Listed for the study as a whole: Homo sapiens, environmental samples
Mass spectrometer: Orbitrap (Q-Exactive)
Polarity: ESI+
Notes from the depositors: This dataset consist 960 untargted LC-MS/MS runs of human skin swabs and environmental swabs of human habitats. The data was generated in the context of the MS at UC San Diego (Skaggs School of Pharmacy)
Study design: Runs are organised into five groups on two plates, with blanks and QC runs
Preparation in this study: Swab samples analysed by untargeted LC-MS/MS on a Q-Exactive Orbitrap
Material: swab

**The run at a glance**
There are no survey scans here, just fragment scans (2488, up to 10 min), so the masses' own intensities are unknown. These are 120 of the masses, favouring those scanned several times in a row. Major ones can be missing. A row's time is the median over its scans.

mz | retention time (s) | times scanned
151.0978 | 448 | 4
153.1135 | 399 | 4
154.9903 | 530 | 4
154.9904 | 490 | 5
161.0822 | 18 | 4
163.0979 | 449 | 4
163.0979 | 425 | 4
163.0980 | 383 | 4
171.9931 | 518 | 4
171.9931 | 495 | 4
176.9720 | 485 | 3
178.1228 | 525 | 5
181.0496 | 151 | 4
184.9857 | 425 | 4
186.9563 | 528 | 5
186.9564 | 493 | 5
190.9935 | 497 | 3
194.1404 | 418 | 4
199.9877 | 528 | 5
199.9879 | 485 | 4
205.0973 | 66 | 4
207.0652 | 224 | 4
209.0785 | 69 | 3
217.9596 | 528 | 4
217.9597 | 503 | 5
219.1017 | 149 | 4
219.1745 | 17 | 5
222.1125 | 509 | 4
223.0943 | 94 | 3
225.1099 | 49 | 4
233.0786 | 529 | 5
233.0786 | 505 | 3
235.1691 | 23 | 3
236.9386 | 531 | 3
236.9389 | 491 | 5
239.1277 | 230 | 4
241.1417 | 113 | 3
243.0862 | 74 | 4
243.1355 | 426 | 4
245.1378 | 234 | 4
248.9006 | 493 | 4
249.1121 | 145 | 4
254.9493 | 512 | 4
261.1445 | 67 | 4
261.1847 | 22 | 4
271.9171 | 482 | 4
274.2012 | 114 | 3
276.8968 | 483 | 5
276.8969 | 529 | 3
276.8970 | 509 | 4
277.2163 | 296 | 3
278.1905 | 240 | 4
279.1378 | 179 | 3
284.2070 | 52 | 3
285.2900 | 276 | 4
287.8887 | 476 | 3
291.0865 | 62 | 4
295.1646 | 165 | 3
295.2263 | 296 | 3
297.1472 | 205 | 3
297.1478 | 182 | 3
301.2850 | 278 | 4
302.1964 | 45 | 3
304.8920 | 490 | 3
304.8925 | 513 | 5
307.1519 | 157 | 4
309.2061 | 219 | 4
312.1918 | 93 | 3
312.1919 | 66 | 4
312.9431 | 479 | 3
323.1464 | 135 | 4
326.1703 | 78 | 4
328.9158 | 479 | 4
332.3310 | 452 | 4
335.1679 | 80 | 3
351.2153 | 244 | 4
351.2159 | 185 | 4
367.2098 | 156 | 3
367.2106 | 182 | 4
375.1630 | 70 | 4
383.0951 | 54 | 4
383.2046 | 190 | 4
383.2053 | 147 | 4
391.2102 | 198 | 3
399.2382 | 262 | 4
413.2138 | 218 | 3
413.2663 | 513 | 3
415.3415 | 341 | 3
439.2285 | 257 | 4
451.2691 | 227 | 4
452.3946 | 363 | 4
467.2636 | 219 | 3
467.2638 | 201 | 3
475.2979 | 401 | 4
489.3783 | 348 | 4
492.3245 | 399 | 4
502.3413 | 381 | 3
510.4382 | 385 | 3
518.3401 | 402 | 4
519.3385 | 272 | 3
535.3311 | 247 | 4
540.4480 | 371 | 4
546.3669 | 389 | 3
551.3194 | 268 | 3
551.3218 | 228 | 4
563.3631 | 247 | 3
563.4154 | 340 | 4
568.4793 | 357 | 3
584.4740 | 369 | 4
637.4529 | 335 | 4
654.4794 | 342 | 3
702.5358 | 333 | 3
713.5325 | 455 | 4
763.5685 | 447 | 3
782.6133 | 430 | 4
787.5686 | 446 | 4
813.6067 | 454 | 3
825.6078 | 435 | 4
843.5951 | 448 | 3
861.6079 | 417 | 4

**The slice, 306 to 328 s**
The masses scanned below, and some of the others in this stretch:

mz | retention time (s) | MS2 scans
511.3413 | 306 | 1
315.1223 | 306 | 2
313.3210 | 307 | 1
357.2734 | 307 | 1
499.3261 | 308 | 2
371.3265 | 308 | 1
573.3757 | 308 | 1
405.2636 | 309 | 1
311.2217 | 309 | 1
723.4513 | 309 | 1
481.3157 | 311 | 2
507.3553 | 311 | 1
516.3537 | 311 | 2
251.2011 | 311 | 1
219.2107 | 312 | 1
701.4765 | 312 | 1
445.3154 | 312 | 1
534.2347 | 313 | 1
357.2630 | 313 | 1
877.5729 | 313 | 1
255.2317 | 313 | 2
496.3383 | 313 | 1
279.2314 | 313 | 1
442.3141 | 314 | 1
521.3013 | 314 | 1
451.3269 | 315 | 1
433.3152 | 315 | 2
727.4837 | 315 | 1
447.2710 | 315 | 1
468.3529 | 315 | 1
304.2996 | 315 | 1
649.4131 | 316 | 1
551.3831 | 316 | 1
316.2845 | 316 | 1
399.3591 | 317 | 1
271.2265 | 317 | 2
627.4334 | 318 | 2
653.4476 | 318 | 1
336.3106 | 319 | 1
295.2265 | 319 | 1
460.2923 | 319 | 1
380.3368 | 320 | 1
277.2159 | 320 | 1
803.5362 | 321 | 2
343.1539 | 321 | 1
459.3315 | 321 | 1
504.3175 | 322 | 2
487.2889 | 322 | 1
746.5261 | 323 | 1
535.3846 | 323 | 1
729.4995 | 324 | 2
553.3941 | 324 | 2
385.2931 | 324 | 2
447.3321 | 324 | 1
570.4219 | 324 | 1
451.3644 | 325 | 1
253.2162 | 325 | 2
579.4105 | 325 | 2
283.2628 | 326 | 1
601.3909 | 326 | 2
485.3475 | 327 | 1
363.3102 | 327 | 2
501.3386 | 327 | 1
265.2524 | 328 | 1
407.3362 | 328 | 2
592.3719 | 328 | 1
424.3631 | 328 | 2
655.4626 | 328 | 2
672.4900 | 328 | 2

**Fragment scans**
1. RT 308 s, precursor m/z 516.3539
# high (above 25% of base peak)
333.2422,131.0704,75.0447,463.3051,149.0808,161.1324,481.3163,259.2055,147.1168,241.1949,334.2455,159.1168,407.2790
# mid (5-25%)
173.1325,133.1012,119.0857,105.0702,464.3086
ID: Mass differences fit H2O + NH3 to 481.3163. Tentative composition C27H50NO8+. This ion alone may not settle the call.

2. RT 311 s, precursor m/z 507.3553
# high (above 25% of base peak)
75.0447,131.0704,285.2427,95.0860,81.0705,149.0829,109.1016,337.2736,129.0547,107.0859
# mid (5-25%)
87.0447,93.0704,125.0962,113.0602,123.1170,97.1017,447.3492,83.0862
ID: Small ions: 131.0704 C6H11O3+, 109.1016 C8H13+, 95.0860 C7H11+, 81.0705 C6H9+, 75.0447 C3H7O2+. Formula: undetermined. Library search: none.

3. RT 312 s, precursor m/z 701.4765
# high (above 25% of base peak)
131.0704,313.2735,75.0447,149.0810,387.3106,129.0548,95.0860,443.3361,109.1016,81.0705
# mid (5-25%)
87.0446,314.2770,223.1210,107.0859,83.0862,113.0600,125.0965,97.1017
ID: Small ions: 131.0704 C6H11O3+, 129.0548 C6H9O3+, 109.1016 C8H13+, 95.0860 C7H11+, 75.0447 C3H7O2+. Formula candidates: C45H65O6+ 0.39. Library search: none.

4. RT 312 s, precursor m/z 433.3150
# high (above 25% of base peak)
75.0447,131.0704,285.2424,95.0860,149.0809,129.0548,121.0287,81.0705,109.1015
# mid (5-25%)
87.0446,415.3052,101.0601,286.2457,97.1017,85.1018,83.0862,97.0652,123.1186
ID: Mass differences fit H2O to 415.3052. Fragment formulas: 131.0704 C6H11O3+, 75.0447 C3H7O2+. Tentative composition C23H45O7+.

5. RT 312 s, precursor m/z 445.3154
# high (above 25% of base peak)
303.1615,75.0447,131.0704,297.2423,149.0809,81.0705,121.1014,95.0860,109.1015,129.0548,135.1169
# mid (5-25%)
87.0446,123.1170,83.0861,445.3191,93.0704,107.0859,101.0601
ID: Fragments: 131.0704 C6H11O3+, 75.0447 C3H7O2+. Ion C24H45O7+, likely [M+H]+ of C24H44O7; structure open.

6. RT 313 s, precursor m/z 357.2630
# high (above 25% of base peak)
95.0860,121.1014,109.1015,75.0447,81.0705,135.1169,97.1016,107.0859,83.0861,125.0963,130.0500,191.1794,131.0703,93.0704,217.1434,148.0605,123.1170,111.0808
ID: Tentative composition C20H37O5+. This ion alone may not settle the call.

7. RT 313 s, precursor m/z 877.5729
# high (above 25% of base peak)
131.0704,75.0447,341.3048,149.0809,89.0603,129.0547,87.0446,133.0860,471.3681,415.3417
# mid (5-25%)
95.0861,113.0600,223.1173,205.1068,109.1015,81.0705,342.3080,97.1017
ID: Tentative composition C42H85O18+.
Structure candidates for C42H84O18 [M+H]+, most likely first:
- CCCCCCCCCCCCCCCCCC(=O)OCC(O)COCC(O)COCC(O)COCC(O)COCC(O)COCC(O)COCC(O)COCC(O)CO: 0.29
- something else: 0.71

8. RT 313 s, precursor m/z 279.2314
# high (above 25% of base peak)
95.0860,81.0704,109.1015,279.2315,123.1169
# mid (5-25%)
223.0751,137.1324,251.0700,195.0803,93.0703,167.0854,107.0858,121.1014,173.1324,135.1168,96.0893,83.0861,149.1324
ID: Probably FA 18:3, C18H30O2, as [M+H]+.

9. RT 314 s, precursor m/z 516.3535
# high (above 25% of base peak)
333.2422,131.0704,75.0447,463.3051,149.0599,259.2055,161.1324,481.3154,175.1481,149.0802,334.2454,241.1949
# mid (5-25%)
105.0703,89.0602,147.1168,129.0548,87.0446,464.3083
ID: Mass differences fit H2O + NH3 to 481.3154. Tentative composition C27H50NO8+. This ion alone may not settle the call.

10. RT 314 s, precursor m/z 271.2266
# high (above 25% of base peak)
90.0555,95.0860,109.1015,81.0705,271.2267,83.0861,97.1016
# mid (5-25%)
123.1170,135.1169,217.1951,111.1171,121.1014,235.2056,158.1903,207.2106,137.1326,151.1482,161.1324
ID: Mass differences fit 2 H2O to 235.2056, 3 H2O to 217.1951, CH2O2 + H2O to 207.2106. Peaks explained: 109.1015 C8H13+, 95.0860 C7H11+. Ion C16H31O3+, likely [M+H]+ of C16H30O3; structure open.

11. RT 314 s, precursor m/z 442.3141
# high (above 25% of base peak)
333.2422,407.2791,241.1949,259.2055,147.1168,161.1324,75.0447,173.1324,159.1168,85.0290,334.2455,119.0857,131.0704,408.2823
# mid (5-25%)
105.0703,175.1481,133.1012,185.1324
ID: Small ions: 173.1324 C13H17+, 161.1324 C12H17+, 159.1168 C12H15+, 147.1168 C11H15+, 75.0447 C3H7O2+. Formula candidates: C24H44NO6+ 0.11. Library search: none.

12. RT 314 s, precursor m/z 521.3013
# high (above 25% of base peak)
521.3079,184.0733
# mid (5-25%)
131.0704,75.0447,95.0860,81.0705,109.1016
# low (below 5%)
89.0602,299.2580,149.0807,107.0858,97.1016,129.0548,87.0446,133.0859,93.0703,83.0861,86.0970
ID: Small ions: 131.0704 C6H11O3+, 109.1016 C8H13+, 95.0860 C7H11+, 81.0705 C6H9+, 75.0447 C3H7O2+. Formula candidates: C29H46O6P+ 0.27. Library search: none.

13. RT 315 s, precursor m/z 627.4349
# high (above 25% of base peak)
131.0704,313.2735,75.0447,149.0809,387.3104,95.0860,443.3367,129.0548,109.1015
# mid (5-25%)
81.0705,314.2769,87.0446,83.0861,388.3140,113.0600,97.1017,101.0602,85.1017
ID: Small ions: 131.0704 C6H11O3+, 129.0548 C6H9O3+, 109.1015 C8H13+, 95.0860 C7H11+, 75.0447 C3H7O2+. Formula: undetermined. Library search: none.

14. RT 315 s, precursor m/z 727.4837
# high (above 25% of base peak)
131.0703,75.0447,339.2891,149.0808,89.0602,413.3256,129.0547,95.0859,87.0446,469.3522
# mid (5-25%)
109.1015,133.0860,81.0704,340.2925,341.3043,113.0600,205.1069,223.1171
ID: Small ions: 131.0703 C6H11O3+, 129.0547 C6H9O3+, 95.0859 C7H11+, 89.0602 C4H9O2+, 75.0447 C3H7O2+. Formula: undetermined. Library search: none.

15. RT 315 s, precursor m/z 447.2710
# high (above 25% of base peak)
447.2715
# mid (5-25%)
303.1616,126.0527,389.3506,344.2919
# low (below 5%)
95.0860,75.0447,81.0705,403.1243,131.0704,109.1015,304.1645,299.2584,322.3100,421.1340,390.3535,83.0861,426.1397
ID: Small ions: 131.0704 C6H11O3+, 109.1015 C8H13+, 95.0860 C7H11+, 81.0705 C6H9+, 75.0447 C3H7O2+. Formula: undetermined. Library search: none.

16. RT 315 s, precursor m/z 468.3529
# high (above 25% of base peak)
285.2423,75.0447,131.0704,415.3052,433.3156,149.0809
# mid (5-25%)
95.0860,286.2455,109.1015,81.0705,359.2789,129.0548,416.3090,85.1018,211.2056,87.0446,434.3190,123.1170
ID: Mass differences fit H2O + NH3 to 433.3156. Composition C23H50NO8+; not identified further. This ion alone may not settle the call.

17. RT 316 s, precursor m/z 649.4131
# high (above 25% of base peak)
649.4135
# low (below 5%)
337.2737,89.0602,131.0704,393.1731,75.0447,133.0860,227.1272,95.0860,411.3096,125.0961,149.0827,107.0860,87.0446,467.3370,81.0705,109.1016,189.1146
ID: Small ions: 133.0860 C6H13O3+, 131.0704 C6H11O3+, 95.0860 C7H11+, 89.0602 C4H9O2+, 75.0447 C3H7O2+. Formula: undetermined. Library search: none.

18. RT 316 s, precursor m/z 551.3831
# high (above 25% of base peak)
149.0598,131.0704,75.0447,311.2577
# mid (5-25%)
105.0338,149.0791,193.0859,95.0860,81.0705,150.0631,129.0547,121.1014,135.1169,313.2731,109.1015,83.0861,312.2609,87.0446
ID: Small ions: 131.0704 C6H11O3+, 129.0547 C6H9O3+, 95.0860 C7H11+, 81.0705 C6H9+, 75.0447 C3H7O2+. Formula candidates: C34H51N2O4+ 0.11. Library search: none.

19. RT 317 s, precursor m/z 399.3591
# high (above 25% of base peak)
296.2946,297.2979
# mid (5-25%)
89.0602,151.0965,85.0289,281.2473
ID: Fragments: 296.2946 C19H38NO+, 281.2473 C18H33O2+, 85.0289 C4H5O2+. Likely pendecamaine, CCCCCCCCCCCCCCCC(=O)NCCC[N+](C)(C)CC(=O)[O-] or a close isomer (C23H46N2O3, [M+H]+).

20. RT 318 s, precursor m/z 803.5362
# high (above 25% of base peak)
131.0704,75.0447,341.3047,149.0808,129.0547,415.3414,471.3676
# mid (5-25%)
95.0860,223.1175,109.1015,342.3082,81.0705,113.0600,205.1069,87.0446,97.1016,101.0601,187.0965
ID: Small ions: 131.0704 C6H11O3+, 129.0547 C6H9O3+, 109.1015 C8H13+, 95.0860 C7H11+, 75.0447 C3H7O2+. Formula: undetermined. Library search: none.

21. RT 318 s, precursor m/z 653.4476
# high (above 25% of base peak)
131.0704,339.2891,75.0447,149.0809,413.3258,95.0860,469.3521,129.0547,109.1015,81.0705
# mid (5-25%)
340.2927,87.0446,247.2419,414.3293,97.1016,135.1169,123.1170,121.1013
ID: Small ions: 131.0704 C6H11O3+, 129.0547 C6H9O3+, 109.1015 C8H13+, 95.0860 C7H11+, 75.0447 C3H7O2+. Formula candidates: C34H61N4O8+ 0.20. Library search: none.

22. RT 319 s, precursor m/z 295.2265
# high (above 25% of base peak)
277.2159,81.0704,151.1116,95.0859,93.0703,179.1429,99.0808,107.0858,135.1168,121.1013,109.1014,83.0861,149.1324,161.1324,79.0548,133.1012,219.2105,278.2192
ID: Mass differences fit H2O to 277.2159. Ion C18H31O3+, likely [M+H]+ of C18H30O3; structure open. Class: Fatty Acyls.

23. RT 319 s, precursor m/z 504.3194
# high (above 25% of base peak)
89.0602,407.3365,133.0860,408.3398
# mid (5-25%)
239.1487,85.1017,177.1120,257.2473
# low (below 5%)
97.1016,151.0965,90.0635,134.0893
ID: Likely C12-alkyl-5-ethoxy-sulfate, CCCCCCCCCCCCOCCOCCOCCOCCOCCOS(=O)(=O)O or a close isomer (C22H46O9S, [M+NH4]+).

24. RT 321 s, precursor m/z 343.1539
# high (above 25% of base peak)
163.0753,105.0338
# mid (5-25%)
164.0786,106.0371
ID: Tentatively Di(propylene glycol) dibenzoate, CC(COCC(C)OC(=O)c1ccccc1)OC(=O)c1ccccc1 (C20H22O5, [M+H]+). Class: Benzene and substituted derivatives.
Structure candidates for C20H22O5 [M+H]+, most likely first:
- Di(propylene glycol) dibenzoate, CC(COCC(C)OC(=O)c1ccccc1)OC(=O)c1ccccc1: 0.61
- 2-(2-benzoyloxypropoxy)propyl benzoate, CC(COC(=O)c1ccccc1)OCC(C)OC(=O)c1ccccc1: 0.11
- 3-(3-benzoyloxypropoxy)propyl benzoate, O=C(OCCCOCCCOC(=O)c1ccccc1)c1ccccc1: 0.10
- 2-(1-benzoyloxypropan-2-yloxy)propyl benzoate, CC(COC(=O)c1ccccc1)OC(C)COC(=O)c1ccccc1: 0.09
- something else: 0.09

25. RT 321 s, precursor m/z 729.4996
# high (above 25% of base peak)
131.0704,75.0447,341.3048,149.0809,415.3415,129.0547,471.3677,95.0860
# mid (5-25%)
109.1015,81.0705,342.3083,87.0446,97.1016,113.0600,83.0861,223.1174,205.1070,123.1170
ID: Tentatively CCCCCCCCCCCCCCCCCC(=O)OCC(O)COCC(O)COCC(O)COCC(O)COCC(O)COCC(O)CO or a related isomer (C36H72O14, [M+H]+). Class: Glycerolipids.
Structure candidates for C36H72O14 [M+H]+, most likely first:
- CCCCCCCCCCCCCCCCCC(=O)OCC(O)COCC(O)COCC(O)COCC(O)COCC(O)COCC(O)CO: 0.09
- CC(C)CCCCCCCCCCCCCCC(=O)OCC(O)COCC(O)COCC(O)COCC(O)COCC(O)COCC(O)CO: 0.03
- something else: 0.88

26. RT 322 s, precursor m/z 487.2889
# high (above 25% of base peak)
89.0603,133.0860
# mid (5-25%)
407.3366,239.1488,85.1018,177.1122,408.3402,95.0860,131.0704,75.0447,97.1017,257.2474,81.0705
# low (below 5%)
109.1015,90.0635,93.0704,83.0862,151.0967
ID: Small ions: 133.0860 C6H13O3+, 131.0704 C6H11O3+, 95.0860 C7H11+, 89.0603 C4H9O2+, 85.1018 C6H13+. Formula candidates: C25H43O9+ 0.27. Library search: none.

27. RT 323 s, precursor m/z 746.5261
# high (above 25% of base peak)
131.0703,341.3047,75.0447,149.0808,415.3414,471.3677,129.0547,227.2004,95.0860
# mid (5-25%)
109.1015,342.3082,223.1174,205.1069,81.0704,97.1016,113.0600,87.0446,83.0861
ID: Appears at about the same time as scan 25, and together they fit one molecule, C36H72O14, as [M+H]+ there and [M+NH4]+ here. Tentatively CCCCCCCCCCCCCCCCCC(=O)OCC(O)COCC(O)COCC(O)COCC(O)COCC(O)COCC(O)CO or a related isomer (C36H72O14, [M+NH4]+). Class: Glycerolipids.
Structure candidates for C36H72O14 [M+NH4]+, most likely first:
- CCCCCCCCCCCCCCCCCC(=O)OCC(O)COCC(O)COCC(O)COCC(O)COCC(O)COCC(O)CO: 0.18
- CC(C)CCCCCCCCCCCCCCC(=O)OCC(O)COCC(O)COCC(O)COCC(O)COCC(O)COCC(O)CO: 0.04
- CCCCCCCCCCCCCCCCCC(=O)OC(CO)COCC(O)COCC(O)COCC(O)COCC(O)COCC(O)CO: 0.03
- CCCCCCCCCCCCCCCCCC(=O)OC(COCC(O)COCC(O)CO)COCC(O)COCC(O)COCC(O)CO: 0.03
- CCCCCCCCCCCCCCCCCC(=O)OC(COCC(O)CO)COCC(O)COCC(O)COCC(O)COCC(O)CO: 0.03
- something else: 0.69

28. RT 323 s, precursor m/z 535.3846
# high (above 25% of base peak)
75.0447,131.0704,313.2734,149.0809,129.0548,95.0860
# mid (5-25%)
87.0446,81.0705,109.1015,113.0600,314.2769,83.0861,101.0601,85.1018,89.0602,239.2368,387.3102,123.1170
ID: Composition C28H55O9+; not identified further. This ion alone may not settle the call.

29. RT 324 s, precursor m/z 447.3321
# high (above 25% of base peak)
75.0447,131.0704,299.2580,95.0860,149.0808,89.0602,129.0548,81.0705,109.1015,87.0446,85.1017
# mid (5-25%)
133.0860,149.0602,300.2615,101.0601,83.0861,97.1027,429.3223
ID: Ion C24H47O7+, likely [M+H]+ of C24H46O7; structure open.

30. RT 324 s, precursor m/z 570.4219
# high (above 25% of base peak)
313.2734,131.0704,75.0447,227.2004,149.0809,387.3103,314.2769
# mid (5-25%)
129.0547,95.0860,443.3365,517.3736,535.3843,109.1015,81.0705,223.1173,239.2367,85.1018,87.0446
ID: Assigned ions: 313.2734 C19H37O3+, 227.2004 C14H27O2+, 149.0809 C6H13O4+, 131.0704 C6H11O3+, 129.0547 C6H9O3+, 75.0447 C3H7O2+. Ion C28H60NO10+, likely [M+NH4]+ of C28H56O10; structure open.
Structure candidates for C28H56O10 [M+NH4]+, most likely first:
- CCCCCCCCCCCCCCCC(=O)OCC(O)COCC(O)COCC(O)COCC(O)CO (in silico): 0.18
- something else: 0.82

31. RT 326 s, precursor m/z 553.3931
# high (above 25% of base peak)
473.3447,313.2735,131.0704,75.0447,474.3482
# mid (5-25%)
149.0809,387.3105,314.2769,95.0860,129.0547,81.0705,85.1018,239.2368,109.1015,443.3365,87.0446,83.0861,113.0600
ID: Comes out with scan 30, and together they fit one molecule, C28H56O10, as [M+NH4]+ there and [M+H]+ here. That would make the ion C28H57O10+.
Structure candidates for C28H56O10 [M+H]+, most likely first:
- CCCCCCCCCCCCCCCC(=O)OCC(O)COCC(O)COCC(O)COCC(O)CO (in silico): 0.18
- something else: 0.82

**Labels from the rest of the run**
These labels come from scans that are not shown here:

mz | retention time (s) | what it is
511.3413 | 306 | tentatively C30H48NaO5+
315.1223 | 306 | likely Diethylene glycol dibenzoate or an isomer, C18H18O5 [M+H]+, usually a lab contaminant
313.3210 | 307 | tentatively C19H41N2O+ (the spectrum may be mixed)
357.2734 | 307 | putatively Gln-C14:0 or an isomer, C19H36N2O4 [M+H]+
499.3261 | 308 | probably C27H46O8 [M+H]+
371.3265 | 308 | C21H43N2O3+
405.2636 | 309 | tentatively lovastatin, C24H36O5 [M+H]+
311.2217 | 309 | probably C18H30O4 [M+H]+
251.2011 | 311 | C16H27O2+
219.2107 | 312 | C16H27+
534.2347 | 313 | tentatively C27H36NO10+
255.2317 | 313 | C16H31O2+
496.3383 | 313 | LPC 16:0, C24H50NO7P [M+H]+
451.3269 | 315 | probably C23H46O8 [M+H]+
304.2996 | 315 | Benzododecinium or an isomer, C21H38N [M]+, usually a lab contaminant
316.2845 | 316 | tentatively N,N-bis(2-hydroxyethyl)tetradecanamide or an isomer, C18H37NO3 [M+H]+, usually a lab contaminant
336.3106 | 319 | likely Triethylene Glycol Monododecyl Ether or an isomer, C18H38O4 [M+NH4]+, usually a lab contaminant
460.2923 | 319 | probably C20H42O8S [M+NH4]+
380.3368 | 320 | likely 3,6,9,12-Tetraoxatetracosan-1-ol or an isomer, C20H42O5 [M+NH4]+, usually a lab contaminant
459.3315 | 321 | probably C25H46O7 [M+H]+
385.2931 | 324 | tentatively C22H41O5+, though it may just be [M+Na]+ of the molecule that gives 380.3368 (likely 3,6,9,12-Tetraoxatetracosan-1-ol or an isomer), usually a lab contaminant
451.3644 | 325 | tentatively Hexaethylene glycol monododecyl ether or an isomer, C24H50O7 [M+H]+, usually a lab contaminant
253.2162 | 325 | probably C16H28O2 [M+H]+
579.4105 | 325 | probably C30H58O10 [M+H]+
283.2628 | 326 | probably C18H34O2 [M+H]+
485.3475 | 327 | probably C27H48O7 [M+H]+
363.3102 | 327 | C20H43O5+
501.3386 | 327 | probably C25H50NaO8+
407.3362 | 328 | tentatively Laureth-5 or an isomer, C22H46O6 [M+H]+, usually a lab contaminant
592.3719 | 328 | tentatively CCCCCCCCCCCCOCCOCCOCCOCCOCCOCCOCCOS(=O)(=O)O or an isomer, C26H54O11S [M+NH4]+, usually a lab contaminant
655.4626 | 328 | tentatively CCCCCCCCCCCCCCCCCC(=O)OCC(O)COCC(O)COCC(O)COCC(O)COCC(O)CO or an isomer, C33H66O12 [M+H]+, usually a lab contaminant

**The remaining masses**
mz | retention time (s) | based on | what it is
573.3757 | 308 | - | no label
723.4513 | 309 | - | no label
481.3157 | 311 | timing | probably [M+H-H2O]+ of the molecule that gives 499.3261 (C27H46O8)
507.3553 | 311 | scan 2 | no label
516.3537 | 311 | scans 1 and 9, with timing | probably [M+NH4]+ of the molecule that gives 499.3261 (C27H46O8)
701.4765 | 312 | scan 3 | no label
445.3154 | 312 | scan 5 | probably C24H44O7 [M+H]+
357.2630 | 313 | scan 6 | tentatively C20H37O5+
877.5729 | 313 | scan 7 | tentatively C42H85O18+
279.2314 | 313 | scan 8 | likely FA 18:3, C18H30O2 [M+H]+
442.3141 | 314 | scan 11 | no label
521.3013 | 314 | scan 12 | no label
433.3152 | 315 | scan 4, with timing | probably [M+H-H2O]+ of the molecule that gives 451.3269 (C23H46O8)
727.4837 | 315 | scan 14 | no label
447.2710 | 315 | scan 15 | no label
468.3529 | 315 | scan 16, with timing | probably [M+NH4]+ of the molecule that gives 451.3269 (C23H46O8)
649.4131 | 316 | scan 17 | no label
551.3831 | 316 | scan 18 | no label
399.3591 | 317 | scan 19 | likely pendecamaine or an isomer, C23H46N2O3 [M+H]+, usually a lab contaminant
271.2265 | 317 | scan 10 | probably C16H30O3 [M+H]+
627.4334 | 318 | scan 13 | no label
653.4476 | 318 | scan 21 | no label
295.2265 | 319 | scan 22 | probably C18H30O3 [M+H]+
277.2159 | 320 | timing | probably [M+H-H2O]+ of the molecule that gives 295.2265 (C18H30O3)
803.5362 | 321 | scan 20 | no label
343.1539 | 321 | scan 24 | tentatively Di(propylene glycol) dibenzoate, C20H22O5 [M+H]+, usually a lab contaminant
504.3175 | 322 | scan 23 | likely C12-alkyl-5-ethoxy-sulfate or an isomer, C22H46O9S [M+NH4]+, usually a lab contaminant
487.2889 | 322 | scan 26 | no label
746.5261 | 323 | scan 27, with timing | probably [M+NH4]+ of the molecule that gives 729.4995 (C36H72O14)
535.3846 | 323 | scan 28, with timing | probably [M+H-H2O]+ of the molecule that gives 553.3941 (C28H56O10)
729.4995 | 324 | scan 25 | tentatively CCCCCCCCCCCCCCCCCC(=O)OCC(O)COCC(O)COCC(O)COCC(O)COCC(O)COCC(O)CO or an isomer, C36H72O14 [M+H]+
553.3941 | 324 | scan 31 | probably C28H56O10 [M+H]+
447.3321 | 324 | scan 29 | probably C24H46O7 [M+H]+
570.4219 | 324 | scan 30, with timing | probably [M+NH4]+ of the molecule that gives 553.3941 (C28H56O10)
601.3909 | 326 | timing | probably [M+Na]+ of the molecule that gives 579.4105 (C30H58O10)
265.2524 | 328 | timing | probably [M+H-H2O]+ of the molecule that gives 283.2628 (C18H34O2)
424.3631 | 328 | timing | probably [M+NH4]+ of the molecule that gives 407.3362 (tentatively Laureth-5 or an isomer), usually a lab contaminant
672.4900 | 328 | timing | probably [M+NH4]+ of the molecule that gives 655.4626 (C33H66O12), usually a lab contaminant

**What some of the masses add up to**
- At 308 s, 3 masses probably come from one molecule, C27H46O8: 499.3261 [M+H]+, 516.3537 [M+NH4]+ and 481.3157 [M+H-H2O]+.
- At 315 s, 3 masses probably come from one molecule, C23H46O8: 451.3269 [M+H]+, 468.3529 [M+NH4]+ and 433.3152 [M+H-H2O]+.
- At 319 s, 2 masses probably come from one molecule, C18H30O3: 295.2265 [M+H]+ and 277.2159 [M+H-H2O]+.
- At 324 s, 2 masses probably come from one molecule, tentatively CCCCCCCCCCCCCCCCCC(=O)OCC(O)COCC(O)COCC(O)COCC(O)COCC(O)COCC(O)CO or an isomer (C36H72O14): 729.4995 [M+H]+ and 746.5261 [M+NH4]+.
- At 324 s, 3 masses probably come from one molecule, C28H56O10: 553.3941 [M+H]+, 570.4219 [M+NH4]+ and 535.3846 [M+H-H2O]+.
- At 325 s, 2 masses probably come from one molecule, C30H58O10: 579.4105 [M+H]+ and 601.3909 [M+Na]+.
- At 326 s, 2 masses probably come from one molecule, C18H34O2: 283.2628 [M+H]+ and 265.2524 [M+H-H2O]+.
- At 328 s, 2 masses probably come from one molecule, tentatively Laureth-5 or an isomer (C22H46O6), usually a lab contaminant: 407.3362 [M+H]+ and 424.3631 [M+NH4]+.
- At 328 s, 2 masses probably come from one molecule, tentatively CCCCCCCCCCCCCCCCCC(=O)OCC(O)COCC(O)COCC(O)COCC(O)COCC(O)CO or an isomer (C33H66O12), usually a lab contaminant: 655.4626 [M+H]+ and 672.4900 [M+NH4]+.